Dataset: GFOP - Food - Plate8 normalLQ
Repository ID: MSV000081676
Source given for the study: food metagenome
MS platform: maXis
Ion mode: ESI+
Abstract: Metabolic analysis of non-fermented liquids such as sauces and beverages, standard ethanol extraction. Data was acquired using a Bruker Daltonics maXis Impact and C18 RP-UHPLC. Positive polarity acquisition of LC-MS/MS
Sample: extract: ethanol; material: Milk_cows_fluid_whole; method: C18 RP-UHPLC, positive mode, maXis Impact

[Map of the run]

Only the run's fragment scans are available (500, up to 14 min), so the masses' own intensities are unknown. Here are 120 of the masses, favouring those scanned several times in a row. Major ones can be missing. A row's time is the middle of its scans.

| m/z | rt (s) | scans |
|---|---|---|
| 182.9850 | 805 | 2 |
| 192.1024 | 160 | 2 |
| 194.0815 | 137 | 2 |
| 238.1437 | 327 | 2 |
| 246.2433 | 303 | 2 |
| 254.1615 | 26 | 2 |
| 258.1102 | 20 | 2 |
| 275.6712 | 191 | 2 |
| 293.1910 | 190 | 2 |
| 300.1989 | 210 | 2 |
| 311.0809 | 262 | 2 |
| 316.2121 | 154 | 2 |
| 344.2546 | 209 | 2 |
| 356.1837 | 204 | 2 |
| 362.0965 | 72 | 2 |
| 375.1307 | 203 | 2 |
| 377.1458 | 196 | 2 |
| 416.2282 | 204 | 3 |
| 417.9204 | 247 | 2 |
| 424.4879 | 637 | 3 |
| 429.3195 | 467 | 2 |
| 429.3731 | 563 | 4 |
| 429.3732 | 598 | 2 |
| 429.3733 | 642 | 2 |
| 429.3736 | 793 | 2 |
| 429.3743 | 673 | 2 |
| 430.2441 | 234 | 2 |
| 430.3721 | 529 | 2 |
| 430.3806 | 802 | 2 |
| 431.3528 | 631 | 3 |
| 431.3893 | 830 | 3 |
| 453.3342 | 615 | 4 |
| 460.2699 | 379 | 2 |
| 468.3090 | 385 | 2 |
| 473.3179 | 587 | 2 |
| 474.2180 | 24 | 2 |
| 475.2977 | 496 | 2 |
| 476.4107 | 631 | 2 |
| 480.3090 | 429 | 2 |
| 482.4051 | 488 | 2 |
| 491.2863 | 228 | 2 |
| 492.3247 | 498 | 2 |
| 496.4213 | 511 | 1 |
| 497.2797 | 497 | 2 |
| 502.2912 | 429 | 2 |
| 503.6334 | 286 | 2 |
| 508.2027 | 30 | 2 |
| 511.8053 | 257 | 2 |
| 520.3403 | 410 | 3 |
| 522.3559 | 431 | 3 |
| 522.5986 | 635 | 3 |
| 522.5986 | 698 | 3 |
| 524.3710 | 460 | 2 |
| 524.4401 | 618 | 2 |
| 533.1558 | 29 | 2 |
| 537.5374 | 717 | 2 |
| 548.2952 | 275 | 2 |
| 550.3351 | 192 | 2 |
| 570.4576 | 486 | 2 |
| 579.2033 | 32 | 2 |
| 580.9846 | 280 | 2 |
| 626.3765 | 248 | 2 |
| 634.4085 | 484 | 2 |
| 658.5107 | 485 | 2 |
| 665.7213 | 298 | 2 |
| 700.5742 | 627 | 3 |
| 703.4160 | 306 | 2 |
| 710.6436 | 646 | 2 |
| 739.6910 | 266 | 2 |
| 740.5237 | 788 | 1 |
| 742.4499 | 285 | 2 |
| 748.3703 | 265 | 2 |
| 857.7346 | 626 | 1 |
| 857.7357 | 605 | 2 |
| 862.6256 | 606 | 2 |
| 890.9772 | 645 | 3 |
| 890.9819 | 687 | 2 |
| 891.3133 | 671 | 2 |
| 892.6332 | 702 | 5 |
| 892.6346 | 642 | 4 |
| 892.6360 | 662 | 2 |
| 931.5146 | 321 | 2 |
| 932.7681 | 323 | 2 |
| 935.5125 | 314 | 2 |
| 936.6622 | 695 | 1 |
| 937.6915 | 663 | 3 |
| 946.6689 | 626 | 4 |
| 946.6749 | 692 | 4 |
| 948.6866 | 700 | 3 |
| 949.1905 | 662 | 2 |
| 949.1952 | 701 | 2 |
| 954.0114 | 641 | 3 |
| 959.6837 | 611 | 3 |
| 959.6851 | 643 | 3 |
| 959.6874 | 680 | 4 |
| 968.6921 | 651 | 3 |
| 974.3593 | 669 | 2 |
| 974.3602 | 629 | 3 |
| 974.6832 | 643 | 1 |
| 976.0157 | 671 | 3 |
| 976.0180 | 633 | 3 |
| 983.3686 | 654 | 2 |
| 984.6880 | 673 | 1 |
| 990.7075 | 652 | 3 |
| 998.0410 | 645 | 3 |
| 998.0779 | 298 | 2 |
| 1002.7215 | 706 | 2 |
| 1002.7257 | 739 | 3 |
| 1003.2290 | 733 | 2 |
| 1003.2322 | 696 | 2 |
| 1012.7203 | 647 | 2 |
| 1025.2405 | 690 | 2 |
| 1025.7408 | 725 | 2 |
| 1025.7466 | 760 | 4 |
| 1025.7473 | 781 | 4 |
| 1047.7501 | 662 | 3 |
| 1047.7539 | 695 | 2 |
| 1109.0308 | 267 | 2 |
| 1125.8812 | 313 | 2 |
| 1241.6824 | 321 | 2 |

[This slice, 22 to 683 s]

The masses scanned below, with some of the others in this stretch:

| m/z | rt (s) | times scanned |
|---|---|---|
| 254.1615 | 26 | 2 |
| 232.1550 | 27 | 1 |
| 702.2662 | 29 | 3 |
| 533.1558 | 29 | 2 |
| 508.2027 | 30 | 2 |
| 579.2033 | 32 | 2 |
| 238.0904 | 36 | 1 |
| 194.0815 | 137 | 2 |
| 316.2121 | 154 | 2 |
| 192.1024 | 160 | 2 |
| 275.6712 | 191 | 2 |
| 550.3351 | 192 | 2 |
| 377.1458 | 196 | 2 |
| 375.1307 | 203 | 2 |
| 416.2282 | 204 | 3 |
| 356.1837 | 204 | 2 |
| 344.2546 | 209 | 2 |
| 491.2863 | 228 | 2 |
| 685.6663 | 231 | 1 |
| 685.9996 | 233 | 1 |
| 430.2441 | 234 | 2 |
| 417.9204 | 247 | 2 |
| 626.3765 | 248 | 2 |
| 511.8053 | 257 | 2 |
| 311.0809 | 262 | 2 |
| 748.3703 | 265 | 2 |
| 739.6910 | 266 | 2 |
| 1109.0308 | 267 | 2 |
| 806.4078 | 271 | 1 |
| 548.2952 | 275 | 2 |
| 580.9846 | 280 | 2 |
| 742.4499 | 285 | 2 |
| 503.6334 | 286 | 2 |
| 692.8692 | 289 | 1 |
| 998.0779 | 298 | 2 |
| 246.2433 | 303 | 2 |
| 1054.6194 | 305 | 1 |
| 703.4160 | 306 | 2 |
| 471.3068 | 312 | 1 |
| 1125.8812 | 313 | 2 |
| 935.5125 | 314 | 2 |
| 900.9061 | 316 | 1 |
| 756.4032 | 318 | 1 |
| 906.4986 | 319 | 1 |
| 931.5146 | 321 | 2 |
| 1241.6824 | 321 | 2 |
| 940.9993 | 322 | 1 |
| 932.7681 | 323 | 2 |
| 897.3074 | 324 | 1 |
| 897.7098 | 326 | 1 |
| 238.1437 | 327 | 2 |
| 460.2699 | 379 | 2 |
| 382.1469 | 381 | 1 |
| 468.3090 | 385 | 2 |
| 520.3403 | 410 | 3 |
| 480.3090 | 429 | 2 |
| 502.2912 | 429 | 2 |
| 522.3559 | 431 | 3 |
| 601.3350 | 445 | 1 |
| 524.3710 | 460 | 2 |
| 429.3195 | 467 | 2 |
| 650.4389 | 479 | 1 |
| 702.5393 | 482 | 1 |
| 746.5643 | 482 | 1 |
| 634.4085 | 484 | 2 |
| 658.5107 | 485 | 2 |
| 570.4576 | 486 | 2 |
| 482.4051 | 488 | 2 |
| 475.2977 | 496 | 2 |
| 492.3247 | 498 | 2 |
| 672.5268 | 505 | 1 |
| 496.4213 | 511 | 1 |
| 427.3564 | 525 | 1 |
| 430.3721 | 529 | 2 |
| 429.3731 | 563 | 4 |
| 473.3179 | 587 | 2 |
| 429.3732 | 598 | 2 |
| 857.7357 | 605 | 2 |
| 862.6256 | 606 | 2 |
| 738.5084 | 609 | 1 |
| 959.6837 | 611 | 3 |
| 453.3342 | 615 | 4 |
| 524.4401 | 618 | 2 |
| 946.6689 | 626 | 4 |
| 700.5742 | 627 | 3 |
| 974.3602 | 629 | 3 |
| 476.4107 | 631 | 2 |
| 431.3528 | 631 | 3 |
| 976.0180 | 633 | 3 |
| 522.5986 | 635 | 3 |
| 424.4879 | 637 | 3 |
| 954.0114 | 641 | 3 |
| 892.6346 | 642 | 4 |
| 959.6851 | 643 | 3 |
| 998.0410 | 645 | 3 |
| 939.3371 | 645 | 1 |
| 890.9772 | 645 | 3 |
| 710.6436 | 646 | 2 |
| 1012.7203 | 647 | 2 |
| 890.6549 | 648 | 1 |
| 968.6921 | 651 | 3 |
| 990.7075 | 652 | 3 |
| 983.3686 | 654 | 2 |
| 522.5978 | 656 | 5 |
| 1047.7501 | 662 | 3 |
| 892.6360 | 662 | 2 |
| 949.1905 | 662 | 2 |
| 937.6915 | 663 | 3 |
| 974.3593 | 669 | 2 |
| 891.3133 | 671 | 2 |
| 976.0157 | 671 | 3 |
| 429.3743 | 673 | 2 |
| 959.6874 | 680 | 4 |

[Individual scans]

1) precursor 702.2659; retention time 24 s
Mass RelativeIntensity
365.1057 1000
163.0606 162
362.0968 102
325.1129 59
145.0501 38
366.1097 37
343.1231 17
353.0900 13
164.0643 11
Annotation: Fragments with one fitting formula: 163.0606 C6H11O5+. Ranked ion formulas (unconfirmed): C37H40N3O11+, score 0.20.

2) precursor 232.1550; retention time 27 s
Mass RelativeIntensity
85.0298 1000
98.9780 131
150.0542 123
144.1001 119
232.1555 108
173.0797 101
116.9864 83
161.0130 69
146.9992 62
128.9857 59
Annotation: Ion formula C11H22NO4+; adduct and structure open. A better scan would help confirm this.

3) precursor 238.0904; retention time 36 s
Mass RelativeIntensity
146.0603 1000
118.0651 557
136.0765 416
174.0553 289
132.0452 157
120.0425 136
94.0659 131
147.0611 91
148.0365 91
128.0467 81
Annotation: Fragments with one fitting formula: 136.0765 C8H10NO+, 118.0651 C8H8N+, 94.0659 C6H8N+. Ranked ion formulas (unconfirmed): C12H16NO2S+, score 0.36.

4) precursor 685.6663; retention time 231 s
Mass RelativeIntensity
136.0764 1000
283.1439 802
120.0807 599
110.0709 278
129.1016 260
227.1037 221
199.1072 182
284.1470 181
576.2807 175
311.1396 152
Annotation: Fragments with one fitting formula: 136.0764 C8H10NO+, 120.0807 C8H10N+, 110.0709 C5H8N3+.

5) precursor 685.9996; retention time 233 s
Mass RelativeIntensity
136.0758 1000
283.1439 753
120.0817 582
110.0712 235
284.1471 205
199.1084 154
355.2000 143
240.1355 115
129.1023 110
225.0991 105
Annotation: Fragments with one fitting formula: 136.0758 C8H10NO+, 129.1023 C6H13N2O+, 110.0712 C5H8N3+.

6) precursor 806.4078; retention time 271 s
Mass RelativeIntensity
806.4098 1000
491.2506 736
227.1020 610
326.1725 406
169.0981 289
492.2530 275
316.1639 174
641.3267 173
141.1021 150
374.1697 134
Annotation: Likely CC(N)C(=O)N1CCCC1C(=O)NC(Cc1ccccc1)C(=O)N1CCCC1C(=O)NC(CCC(=O)O)C(=O)NC(C(=O)NC(Cc1ccccc1)C(=O)O)C(C)C or a close isomer (C41H55N7O10, [M+H]+). Estimated probability 0.74. Likely class: Carboxylic acids and derivatives.
Peak formulas, by exact mass:
- 141.1021: C7H13N2O+
- 169.0981: C8H13N2O2+
- 227.1020: C8H13N5O3+•
- 491.2506: C24H35N4O7+
- 641.3267: C39H41N6O3+
- 806.4098: C41H56N7O10+ precursor

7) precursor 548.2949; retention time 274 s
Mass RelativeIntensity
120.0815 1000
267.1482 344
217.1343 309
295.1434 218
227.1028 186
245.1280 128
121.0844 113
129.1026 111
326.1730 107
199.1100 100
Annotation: Fragments with one fitting formula: 129.1026 C6H13N2O+, 120.0815 C8H10N+.

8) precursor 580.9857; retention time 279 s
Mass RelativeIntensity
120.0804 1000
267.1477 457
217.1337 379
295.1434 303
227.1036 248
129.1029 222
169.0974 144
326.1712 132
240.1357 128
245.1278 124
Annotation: Fragments with one fitting formula: 169.0974 C8H13N2O2+, 129.1029 C6H13N2O+.

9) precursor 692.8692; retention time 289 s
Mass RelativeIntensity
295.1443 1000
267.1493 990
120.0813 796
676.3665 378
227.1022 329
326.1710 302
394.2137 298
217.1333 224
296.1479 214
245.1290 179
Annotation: Fragments with one fitting formula: 120.0813 C8H10N+.

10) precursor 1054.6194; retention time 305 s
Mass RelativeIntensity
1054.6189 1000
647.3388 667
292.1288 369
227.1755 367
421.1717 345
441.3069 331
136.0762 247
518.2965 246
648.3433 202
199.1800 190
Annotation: Fragments with one fitting formula: 136.0762 C8H10NO+.

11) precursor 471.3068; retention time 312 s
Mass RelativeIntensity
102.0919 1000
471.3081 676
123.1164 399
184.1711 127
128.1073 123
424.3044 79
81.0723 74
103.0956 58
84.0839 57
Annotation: Ion C24H43N2O7+, likely [M+H]+ of C24H42N2O7; structure open. Estimated probability 0.80.
Peak formulas, by exact mass:
- 102.0919: C5H12NO+
- 123.1164: C9H15+
- 128.1073: C7H14NO+
- 471.3081: C24H43N2O7+ precursor

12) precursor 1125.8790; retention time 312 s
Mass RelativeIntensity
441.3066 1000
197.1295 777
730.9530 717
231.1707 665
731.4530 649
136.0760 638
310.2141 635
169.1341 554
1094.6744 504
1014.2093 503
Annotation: Fragments with one fitting formula: 169.1341 C9H17N2O+, 136.0760 C8H10NO+.

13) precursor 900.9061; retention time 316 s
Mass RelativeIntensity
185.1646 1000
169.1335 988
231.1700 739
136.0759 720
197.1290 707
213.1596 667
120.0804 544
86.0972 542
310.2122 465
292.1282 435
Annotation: Fragments with one fitting formula: 136.0759 C8H10NO+.

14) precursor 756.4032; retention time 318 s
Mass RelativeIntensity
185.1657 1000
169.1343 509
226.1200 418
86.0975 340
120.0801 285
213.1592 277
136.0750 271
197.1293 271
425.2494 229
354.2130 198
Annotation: Fragments with one fitting formula: 169.1343 C9H17N2O+.

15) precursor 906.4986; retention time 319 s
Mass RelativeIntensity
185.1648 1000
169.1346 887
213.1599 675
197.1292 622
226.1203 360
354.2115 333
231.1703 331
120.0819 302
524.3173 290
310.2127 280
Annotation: No annotation.

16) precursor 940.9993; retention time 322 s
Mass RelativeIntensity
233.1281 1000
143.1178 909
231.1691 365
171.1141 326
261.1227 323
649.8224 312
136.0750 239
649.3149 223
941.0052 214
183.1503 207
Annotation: Fragments with one fitting formula: 143.1178 C7H15N2O+.

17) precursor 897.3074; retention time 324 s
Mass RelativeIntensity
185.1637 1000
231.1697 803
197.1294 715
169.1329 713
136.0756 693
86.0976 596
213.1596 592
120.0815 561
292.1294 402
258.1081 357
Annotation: Fragments with one fitting formula: 136.0756 C8H10NO+, 120.0815 C8H10N+.

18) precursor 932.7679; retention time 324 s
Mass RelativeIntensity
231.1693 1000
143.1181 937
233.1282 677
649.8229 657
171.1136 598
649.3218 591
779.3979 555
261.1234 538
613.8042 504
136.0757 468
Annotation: Fragments with one fitting formula: 171.1136 C8H15N2O2+, 143.1181 C7H15N2O+, 136.0757 C8H10NO+.

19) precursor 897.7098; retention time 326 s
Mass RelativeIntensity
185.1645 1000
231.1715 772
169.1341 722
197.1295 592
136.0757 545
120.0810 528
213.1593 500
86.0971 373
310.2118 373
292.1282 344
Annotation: Fragments with one fitting formula: 169.1341 C9H17N2O+, 136.0757 C8H10NO+, 120.0810 C8H10N+, 86.0971 C5H12N+.

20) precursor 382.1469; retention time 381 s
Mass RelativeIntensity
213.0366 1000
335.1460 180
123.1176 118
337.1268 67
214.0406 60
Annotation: Best ion formula, uncertain: C16H25NNaO8+. Estimated probability 0.64.
Peak formulas, by exact mass:
- 123.1176: C9H15+
- 213.0366: C7H10NaO6+
- 337.1268: C15H22NaO7+ (loss of CH3NO)

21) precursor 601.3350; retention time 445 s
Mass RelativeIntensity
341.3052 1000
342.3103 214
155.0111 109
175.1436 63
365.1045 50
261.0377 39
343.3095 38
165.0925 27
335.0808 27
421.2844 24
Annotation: Likely the lipid LPI 18:0 (C27H53O12P, [M+H]+). Estimated probability 0.77.
Peak formulas, by exact mass:
- 155.0111: C3H8O5P+
- 341.3052: C21H41O3+

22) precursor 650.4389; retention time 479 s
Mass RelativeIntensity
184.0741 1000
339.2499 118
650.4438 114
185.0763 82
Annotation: Likely the lipid PC 25:1;O (C33H64NO9P, [M+H]+). Estimated probability 0.82.
Peak formulas, by exact mass:
- 184.0741: C5H15NO4P+
- 650.4438: C33H65NO9P+ precursor

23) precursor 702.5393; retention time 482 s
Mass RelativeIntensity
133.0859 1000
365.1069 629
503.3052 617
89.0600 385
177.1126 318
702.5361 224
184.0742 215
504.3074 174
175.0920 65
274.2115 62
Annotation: Best ion formula, uncertain: C35H76NO12+. Estimated probability 0.63.
Peak formulas, by exact mass:
- 89.0600: C4H9O2+
- 133.0859: C6H13O3+
- 177.1126: C8H17O4+
- 702.5361: C35H76NO12+ precursor
Structure candidates for C35H72O12 [M+NH4]+, most likely first:
- CCCCCCCCCCCCCOCCOCCOCCOCCOCCOCCOCCOCCOCCOCCOCCO, p=26%
- CCCCCCCCCCCC(C)OCCOCCOCCOCCOCCOCCOCCOCCOCCOCCOCCO (in silico), p=4%
- none of these, p=70%

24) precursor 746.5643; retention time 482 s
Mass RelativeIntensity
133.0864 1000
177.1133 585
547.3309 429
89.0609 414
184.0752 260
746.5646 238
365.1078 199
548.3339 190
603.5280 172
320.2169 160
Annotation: Best ion formula, uncertain: C37H80NO13+. Estimated probability 0.66. Likely class: Organooxygen compounds.
Peak formulas, by exact mass:
- 89.0609: C4H9O2+
- 133.0864: C6H13O3+
- 177.1133: C8H17O4+
- 184.0752: C12H10NO+
- 746.5646: C37H80NO13+ precursor

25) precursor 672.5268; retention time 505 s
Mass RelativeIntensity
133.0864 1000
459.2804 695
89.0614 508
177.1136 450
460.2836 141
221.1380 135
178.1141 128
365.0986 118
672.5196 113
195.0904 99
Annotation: Ion C34H74NO11+, likely [M+NH4]+ of C34H70O11; structure open. Estimated probability 0.89. Likely class: Organooxygen compounds.
Peak formulas, by exact mass:
- 133.0864: C6H13O3+
- 221.1380: C10H21O5+
- 459.2804: C20H43O11+
- 672.5196: C34H74NO11+ precursor
Structure candidates for C34H70O11 [M+NH4]+, most likely first:
- CCCCCCCCCCCCCCOCCOCCOCCOCCOCCOCCOCCOCCOCCOCCO, p=28%
- CCCCCCCCCCCCC(C)OCCOCCOCCOCCOCCOCCOCCOCCOCCOCCO (in silico), p=5%
- none of these, p=67%

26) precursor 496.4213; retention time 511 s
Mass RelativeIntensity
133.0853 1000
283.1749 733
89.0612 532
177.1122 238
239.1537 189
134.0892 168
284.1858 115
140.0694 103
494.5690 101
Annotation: Ion C26H58NO7+, likely [M+NH4]+ of C26H54O7; structure open. A better scan would help confirm this. Estimated probability 0.74.
Peak formulas, by exact mass:
- 283.1749: C12H27O7+
Structure candidates for C26H54O7 [M+NH4]+, most likely first:
- 3,6,9,12,15,18-Hexaoxadotriacontan-1-ol, CCCCCCCCCCCCCCOCCOCCOCCOCCOCCOCCO, p=35%
- none of these, p=65%

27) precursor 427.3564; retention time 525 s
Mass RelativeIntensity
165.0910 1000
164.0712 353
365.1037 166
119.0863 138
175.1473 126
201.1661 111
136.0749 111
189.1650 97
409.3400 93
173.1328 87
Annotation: Fragments with one fitting formula: 173.1328 C13H17+, 119.0863 C9H11+.

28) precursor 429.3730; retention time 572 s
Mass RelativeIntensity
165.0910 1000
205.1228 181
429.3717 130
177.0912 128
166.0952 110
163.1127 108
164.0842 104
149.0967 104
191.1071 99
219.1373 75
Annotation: Ion formula C29H49O2+; adduct and structure open. Estimated probability 0.98. Likely class: Prenol lipids.
Peak formulas, by exact mass:
- 149.0967: C10H13O+
- 163.1127: C11H15O+
- 164.0842: C10H12O2+•
- 165.0910: C10H13O2+
- 177.0912: C11H13O2+
- 191.1071: C12H15O2+
- 205.1228: C13H17O2+
- 429.3717: C29H49O2+ precursor

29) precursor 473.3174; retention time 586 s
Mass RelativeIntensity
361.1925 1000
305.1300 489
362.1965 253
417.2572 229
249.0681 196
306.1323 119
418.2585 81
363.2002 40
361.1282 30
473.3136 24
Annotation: Ion C29H46O3P+, likely [M+H]+ of C29H45O3P; structure open. Estimated probability 0.94. Likely class: Benzene and substituted derivatives.
Peak formulas, by exact mass:
- 249.0681: C13H14O3P+
- 305.1300: C17H22O3P+
- 361.1925: C21H30O3P+
- 417.2572: C25H38O3P+ (loss of C4H8)
- 473.3136: C29H46O3P+ precursor
Structure candidates for C29H45O3P [M+H]+, most likely first:
- CC(C)(C)c1ccc(OP(C)(=O)Oc2ccc(C(C)(C)C)cc2C(C)(C)C)c(C(C)(C)C)c1, p=25%
- bis(2,4-ditert-butylphenyl) methyl phosphite, COP(Oc1ccc(C(C)(C)C)cc1C(C)(C)C)Oc1ccc(C(C)(C)C)cc1C(C)(C)C, p=14%
- Cc1cc(C(C)(C)C)c(OP(O)Oc2ccc(C(C)(C)C)cc2C(C)(C)C)c(C(C)(C)C)c1, p=11%
- none of these, p=50%

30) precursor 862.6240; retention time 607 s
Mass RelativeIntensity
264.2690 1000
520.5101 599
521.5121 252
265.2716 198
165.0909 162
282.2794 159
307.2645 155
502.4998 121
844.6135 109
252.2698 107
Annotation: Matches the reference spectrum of Hex2Cer 18:1;O2/16:0: C46H87NO13, ion [M+H]+. Belongs to dihexosylceramide.
Peak formulas, by exact mass:
- 252.2698: C17H34N+
- 264.2690: C18H34N+
- 282.2794: C18H36NO+
- 502.4998: C34H64NO+
- 520.5101: C34H66NO2+
- 844.6135: C46H86NO12+ (loss of H2O)

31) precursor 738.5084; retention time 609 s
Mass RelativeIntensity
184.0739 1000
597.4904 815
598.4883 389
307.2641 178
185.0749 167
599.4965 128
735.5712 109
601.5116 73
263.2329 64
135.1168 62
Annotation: Ion formula C41H73NO8P+; adduct and structure open. Estimated probability 1.00. Likely class: Glycerophospholipids.
Peak formulas, by exact mass:
- 135.1168: C10H15+
- 184.0739: C5H15NO4P+
- 307.2641: C20H35O2+
- 597.4904: C39H65O4+

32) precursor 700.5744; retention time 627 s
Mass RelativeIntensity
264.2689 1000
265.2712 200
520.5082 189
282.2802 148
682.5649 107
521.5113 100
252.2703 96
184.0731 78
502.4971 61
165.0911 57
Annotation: HexCer 18:1;O2/16:0, C40H77NO8, [M+H]+; hexosylceramide by its class-specific fragments.
Peak formulas, by exact mass:
- 165.0911: C10H13O2+
- 264.2689: C18H34N+
- 282.2802: C18H36NO+
- 520.5082: C34H66NO2+
- 682.5649: C40H76NO7+ (loss of H2O)

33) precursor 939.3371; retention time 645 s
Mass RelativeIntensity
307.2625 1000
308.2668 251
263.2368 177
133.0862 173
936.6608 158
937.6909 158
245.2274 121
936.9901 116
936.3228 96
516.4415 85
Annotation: Fragments with one fitting formula: 133.0862 C6H13O3+.

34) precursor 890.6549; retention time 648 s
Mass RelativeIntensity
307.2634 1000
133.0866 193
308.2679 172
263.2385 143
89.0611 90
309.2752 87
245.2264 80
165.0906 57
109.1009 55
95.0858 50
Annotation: Best ion formula, uncertain: C48H92NO13+. A better scan would help confirm this. Estimated probability 0.78.
Peak formulas, by exact mass:
- 95.0858: C7H11+
- 109.1009: C8H13+
- 165.0906: C10H13O2+
- 245.2264: C18H29+
- 263.2385: C18H31O+
- 307.2634: C20H35O2+

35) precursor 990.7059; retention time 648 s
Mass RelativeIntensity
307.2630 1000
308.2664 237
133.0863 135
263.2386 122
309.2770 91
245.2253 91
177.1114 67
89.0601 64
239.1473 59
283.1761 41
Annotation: Fragments with one fitting formula: 133.0863 C6H13O3+, 89.0601 C4H9O2+.

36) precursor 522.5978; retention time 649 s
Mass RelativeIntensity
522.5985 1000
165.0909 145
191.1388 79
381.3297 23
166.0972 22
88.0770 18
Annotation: Ion formula C36H76N+; adduct and structure open. A better scan would help confirm this.

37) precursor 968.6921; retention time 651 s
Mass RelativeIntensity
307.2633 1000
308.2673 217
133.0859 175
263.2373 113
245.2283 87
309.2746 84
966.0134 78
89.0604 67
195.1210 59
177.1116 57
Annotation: Fragments with one fitting formula: 133.0859 C6H13O3+, 89.0604 C4H9O2+.

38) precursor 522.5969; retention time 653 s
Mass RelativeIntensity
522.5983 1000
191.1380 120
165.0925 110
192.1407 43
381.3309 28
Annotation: Ion formula C36H76N+; adduct and structure open. A better scan would help confirm this.

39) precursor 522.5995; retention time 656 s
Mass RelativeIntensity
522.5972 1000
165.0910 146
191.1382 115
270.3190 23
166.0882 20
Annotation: Best ion formula, uncertain: C36H76N+. A better scan would help confirm this.

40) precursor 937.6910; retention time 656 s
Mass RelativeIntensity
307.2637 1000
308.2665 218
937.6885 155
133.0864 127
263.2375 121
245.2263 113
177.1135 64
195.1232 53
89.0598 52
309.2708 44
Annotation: Fragments with one fitting formula: 133.0864 C6H13O3+, 89.0598 C4H9O2+.

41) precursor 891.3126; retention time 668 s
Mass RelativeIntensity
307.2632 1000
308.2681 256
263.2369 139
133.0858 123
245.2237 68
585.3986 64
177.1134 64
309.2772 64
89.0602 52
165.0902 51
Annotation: Fragments with one fitting formula: 133.0858 C6H13O3+, 89.0602 C4H9O2+.

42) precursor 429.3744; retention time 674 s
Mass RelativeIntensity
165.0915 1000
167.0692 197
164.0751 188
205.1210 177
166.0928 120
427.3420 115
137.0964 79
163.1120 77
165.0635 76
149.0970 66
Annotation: Best ion formula, uncertain: C29H49O2+. Estimated probability 0.87. Likely class: Prenol lipids. A better scan would help confirm this.
Peak formulas, by exact mass:
- 137.0964: C9H13O+
- 149.0970: C10H13O+
- 163.1120: C11H15O+
- 165.0915: C10H13O2+

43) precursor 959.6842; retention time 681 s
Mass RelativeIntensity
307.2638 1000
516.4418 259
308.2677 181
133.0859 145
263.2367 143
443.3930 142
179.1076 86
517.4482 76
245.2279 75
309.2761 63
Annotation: Fragments with one fitting formula: 133.0859 C6H13O3+.

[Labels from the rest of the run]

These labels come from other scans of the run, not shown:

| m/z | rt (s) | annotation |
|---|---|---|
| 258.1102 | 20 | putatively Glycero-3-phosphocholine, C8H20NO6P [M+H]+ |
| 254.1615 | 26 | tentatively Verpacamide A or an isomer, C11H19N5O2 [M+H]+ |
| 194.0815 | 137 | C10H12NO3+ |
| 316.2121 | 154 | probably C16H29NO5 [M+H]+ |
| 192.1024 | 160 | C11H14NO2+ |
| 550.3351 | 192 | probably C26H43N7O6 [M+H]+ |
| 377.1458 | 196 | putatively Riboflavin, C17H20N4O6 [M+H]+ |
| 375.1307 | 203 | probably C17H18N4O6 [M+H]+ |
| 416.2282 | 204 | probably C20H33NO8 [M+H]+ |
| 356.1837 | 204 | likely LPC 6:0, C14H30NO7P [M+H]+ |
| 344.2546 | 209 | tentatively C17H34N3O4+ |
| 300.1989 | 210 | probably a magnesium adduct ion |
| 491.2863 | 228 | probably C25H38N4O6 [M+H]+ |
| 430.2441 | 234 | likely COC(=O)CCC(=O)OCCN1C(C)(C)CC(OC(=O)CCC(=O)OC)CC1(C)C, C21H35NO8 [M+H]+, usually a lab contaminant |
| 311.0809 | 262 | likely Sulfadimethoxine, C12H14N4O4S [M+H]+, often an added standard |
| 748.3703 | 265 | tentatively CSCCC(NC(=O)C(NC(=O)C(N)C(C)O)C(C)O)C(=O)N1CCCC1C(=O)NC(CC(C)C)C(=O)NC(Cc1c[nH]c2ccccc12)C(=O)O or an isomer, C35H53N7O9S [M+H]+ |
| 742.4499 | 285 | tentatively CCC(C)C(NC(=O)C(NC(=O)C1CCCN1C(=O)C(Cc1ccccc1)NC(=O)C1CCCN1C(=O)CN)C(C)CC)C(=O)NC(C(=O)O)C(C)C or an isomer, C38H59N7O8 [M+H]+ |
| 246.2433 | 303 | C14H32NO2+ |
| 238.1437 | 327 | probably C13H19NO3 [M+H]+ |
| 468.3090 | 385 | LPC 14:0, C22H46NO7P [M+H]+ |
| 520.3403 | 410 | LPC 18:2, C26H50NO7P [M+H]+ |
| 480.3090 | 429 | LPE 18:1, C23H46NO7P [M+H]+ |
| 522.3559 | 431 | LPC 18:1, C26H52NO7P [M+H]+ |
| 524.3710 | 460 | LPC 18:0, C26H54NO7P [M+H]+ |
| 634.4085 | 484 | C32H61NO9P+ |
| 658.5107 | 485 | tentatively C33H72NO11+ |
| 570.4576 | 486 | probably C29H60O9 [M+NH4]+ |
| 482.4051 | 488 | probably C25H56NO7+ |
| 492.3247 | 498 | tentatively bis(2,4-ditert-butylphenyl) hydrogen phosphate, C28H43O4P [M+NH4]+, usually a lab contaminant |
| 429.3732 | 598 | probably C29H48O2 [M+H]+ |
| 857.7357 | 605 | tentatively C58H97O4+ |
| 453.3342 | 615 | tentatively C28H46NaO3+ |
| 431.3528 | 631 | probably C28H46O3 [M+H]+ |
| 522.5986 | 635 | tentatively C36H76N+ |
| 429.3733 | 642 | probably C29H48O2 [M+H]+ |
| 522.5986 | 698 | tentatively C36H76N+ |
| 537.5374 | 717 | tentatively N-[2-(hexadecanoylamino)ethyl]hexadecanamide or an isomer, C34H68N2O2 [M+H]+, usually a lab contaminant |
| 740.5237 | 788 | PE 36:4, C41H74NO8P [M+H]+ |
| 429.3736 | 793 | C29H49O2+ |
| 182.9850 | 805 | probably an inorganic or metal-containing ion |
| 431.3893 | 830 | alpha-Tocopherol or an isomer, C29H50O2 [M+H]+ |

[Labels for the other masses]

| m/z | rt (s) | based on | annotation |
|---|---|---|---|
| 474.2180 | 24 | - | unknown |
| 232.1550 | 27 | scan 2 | probably C11H22NO4+ |
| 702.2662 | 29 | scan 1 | unknown |
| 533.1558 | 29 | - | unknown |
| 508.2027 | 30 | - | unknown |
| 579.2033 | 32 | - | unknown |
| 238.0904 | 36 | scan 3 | unknown |
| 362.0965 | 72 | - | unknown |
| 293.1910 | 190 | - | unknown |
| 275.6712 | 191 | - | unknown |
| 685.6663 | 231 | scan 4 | unknown |
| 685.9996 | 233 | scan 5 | unknown |
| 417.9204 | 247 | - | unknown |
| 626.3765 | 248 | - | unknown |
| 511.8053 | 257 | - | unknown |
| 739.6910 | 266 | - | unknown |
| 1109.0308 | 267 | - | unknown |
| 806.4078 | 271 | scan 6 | likely CC(N)C(=O)N1CCCC1C(=O)NC(Cc1ccccc1)C(=O)N1CCCC1C(=O)NC(CCC(=O)O)C(=O)NC(C(=O)NC(Cc1ccccc1)C(=O)O)C(C)C or an isomer, C41H55N7O10 [M+H]+ |
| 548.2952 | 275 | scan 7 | unknown |
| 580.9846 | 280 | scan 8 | unknown |
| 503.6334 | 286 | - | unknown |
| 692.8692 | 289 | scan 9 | unknown |
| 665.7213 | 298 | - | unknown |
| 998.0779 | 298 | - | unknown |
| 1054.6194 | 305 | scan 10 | unknown |
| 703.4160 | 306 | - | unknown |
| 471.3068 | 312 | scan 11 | probably C24H42N2O7 [M+H]+ |
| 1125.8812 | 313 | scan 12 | unknown |
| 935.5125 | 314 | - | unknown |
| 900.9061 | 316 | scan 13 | unknown |
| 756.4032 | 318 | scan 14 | unknown |
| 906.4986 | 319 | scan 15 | unknown |
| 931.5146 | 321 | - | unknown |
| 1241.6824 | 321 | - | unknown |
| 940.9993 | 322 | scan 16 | unknown |
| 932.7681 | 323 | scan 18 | unknown |
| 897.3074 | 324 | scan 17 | unknown |
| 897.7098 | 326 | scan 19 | unknown |
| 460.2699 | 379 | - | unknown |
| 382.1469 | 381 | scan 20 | tentatively C16H25NNaO8+ |
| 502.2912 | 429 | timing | probably [M+Na]+ of the molecule that gives 480.3090 (LPE 18:1) |
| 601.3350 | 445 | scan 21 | likely LPI 18:0, C27H53O12P [M+H]+ |
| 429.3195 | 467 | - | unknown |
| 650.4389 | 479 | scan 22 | likely PC 25:1;O, C33H64NO9P [M+H]+ |
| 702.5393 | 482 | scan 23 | tentatively C35H76NO12+ |
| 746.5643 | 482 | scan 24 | tentatively C37H80NO13+ |
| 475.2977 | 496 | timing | probably [M+H]+ of the molecule that gives 492.3247 (C28H43O4P), usually a lab contaminant |
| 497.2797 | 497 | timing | probably [M+Na]+ of the molecule that gives 492.3247 (C28H43O4P), usually a lab contaminant |
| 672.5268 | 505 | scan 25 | probably C34H70O11 [M+NH4]+ |
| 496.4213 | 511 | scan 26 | probably C26H54O7 [M+NH4]+ |
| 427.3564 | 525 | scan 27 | unknown |
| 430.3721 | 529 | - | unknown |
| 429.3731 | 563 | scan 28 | C29H49O2+ |
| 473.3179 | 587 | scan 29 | probably C29H45O3P [M+H]+ |
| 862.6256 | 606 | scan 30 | putatively Hex2Cer 18:1;O2/16:0, C46H87NO13 [M+H]+ |
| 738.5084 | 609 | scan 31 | C41H73NO8P+ |
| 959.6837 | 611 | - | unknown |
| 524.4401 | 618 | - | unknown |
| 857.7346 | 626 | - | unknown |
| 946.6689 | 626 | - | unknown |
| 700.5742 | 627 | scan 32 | HexCer 18:1;O2/16:0, C40H77NO8 [M+H]+ |
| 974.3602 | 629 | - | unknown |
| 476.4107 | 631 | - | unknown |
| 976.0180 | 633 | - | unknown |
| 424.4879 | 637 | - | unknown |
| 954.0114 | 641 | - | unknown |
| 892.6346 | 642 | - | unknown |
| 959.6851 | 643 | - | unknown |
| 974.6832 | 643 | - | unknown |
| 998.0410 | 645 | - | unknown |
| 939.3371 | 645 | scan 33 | unknown |
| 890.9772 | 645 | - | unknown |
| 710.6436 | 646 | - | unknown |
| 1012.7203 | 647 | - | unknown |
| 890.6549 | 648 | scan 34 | tentatively C48H92NO13+ |
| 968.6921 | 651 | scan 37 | unknown |
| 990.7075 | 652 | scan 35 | unknown |
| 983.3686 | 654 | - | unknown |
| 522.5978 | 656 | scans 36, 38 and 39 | probably C36H76N+ |
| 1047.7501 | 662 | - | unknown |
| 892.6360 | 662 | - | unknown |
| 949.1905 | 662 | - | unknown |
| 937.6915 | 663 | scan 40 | unknown |
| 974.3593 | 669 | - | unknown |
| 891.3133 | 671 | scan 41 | unknown |
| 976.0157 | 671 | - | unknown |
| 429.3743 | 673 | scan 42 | tentatively C29H49O2+ |
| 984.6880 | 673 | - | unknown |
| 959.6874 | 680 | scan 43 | unknown |
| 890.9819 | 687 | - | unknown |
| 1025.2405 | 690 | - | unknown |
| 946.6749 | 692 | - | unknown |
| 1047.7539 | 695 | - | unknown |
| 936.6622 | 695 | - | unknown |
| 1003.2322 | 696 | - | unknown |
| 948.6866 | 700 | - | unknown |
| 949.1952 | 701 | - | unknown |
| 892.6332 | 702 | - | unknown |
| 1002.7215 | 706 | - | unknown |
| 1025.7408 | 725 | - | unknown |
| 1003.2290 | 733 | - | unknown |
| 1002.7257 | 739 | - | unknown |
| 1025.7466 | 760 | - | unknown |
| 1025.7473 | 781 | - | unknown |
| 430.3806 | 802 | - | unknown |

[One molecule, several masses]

- At 429 s, 2 masses probably come from one molecule, LPE 18:1 (C23H46NO7P): 480.3090 [M+H]+ and 502.2912 [M+Na]+.
- At 498 s, 3 masses probably come from one molecule, tentatively bis(2,4-ditert-butylphenyl) hydrogen phosphate (C28H43O4P), usually a lab contaminant: 492.3247 [M+NH4]+, 475.2977 [M+H]+ and 497.2797 [M+Na]+.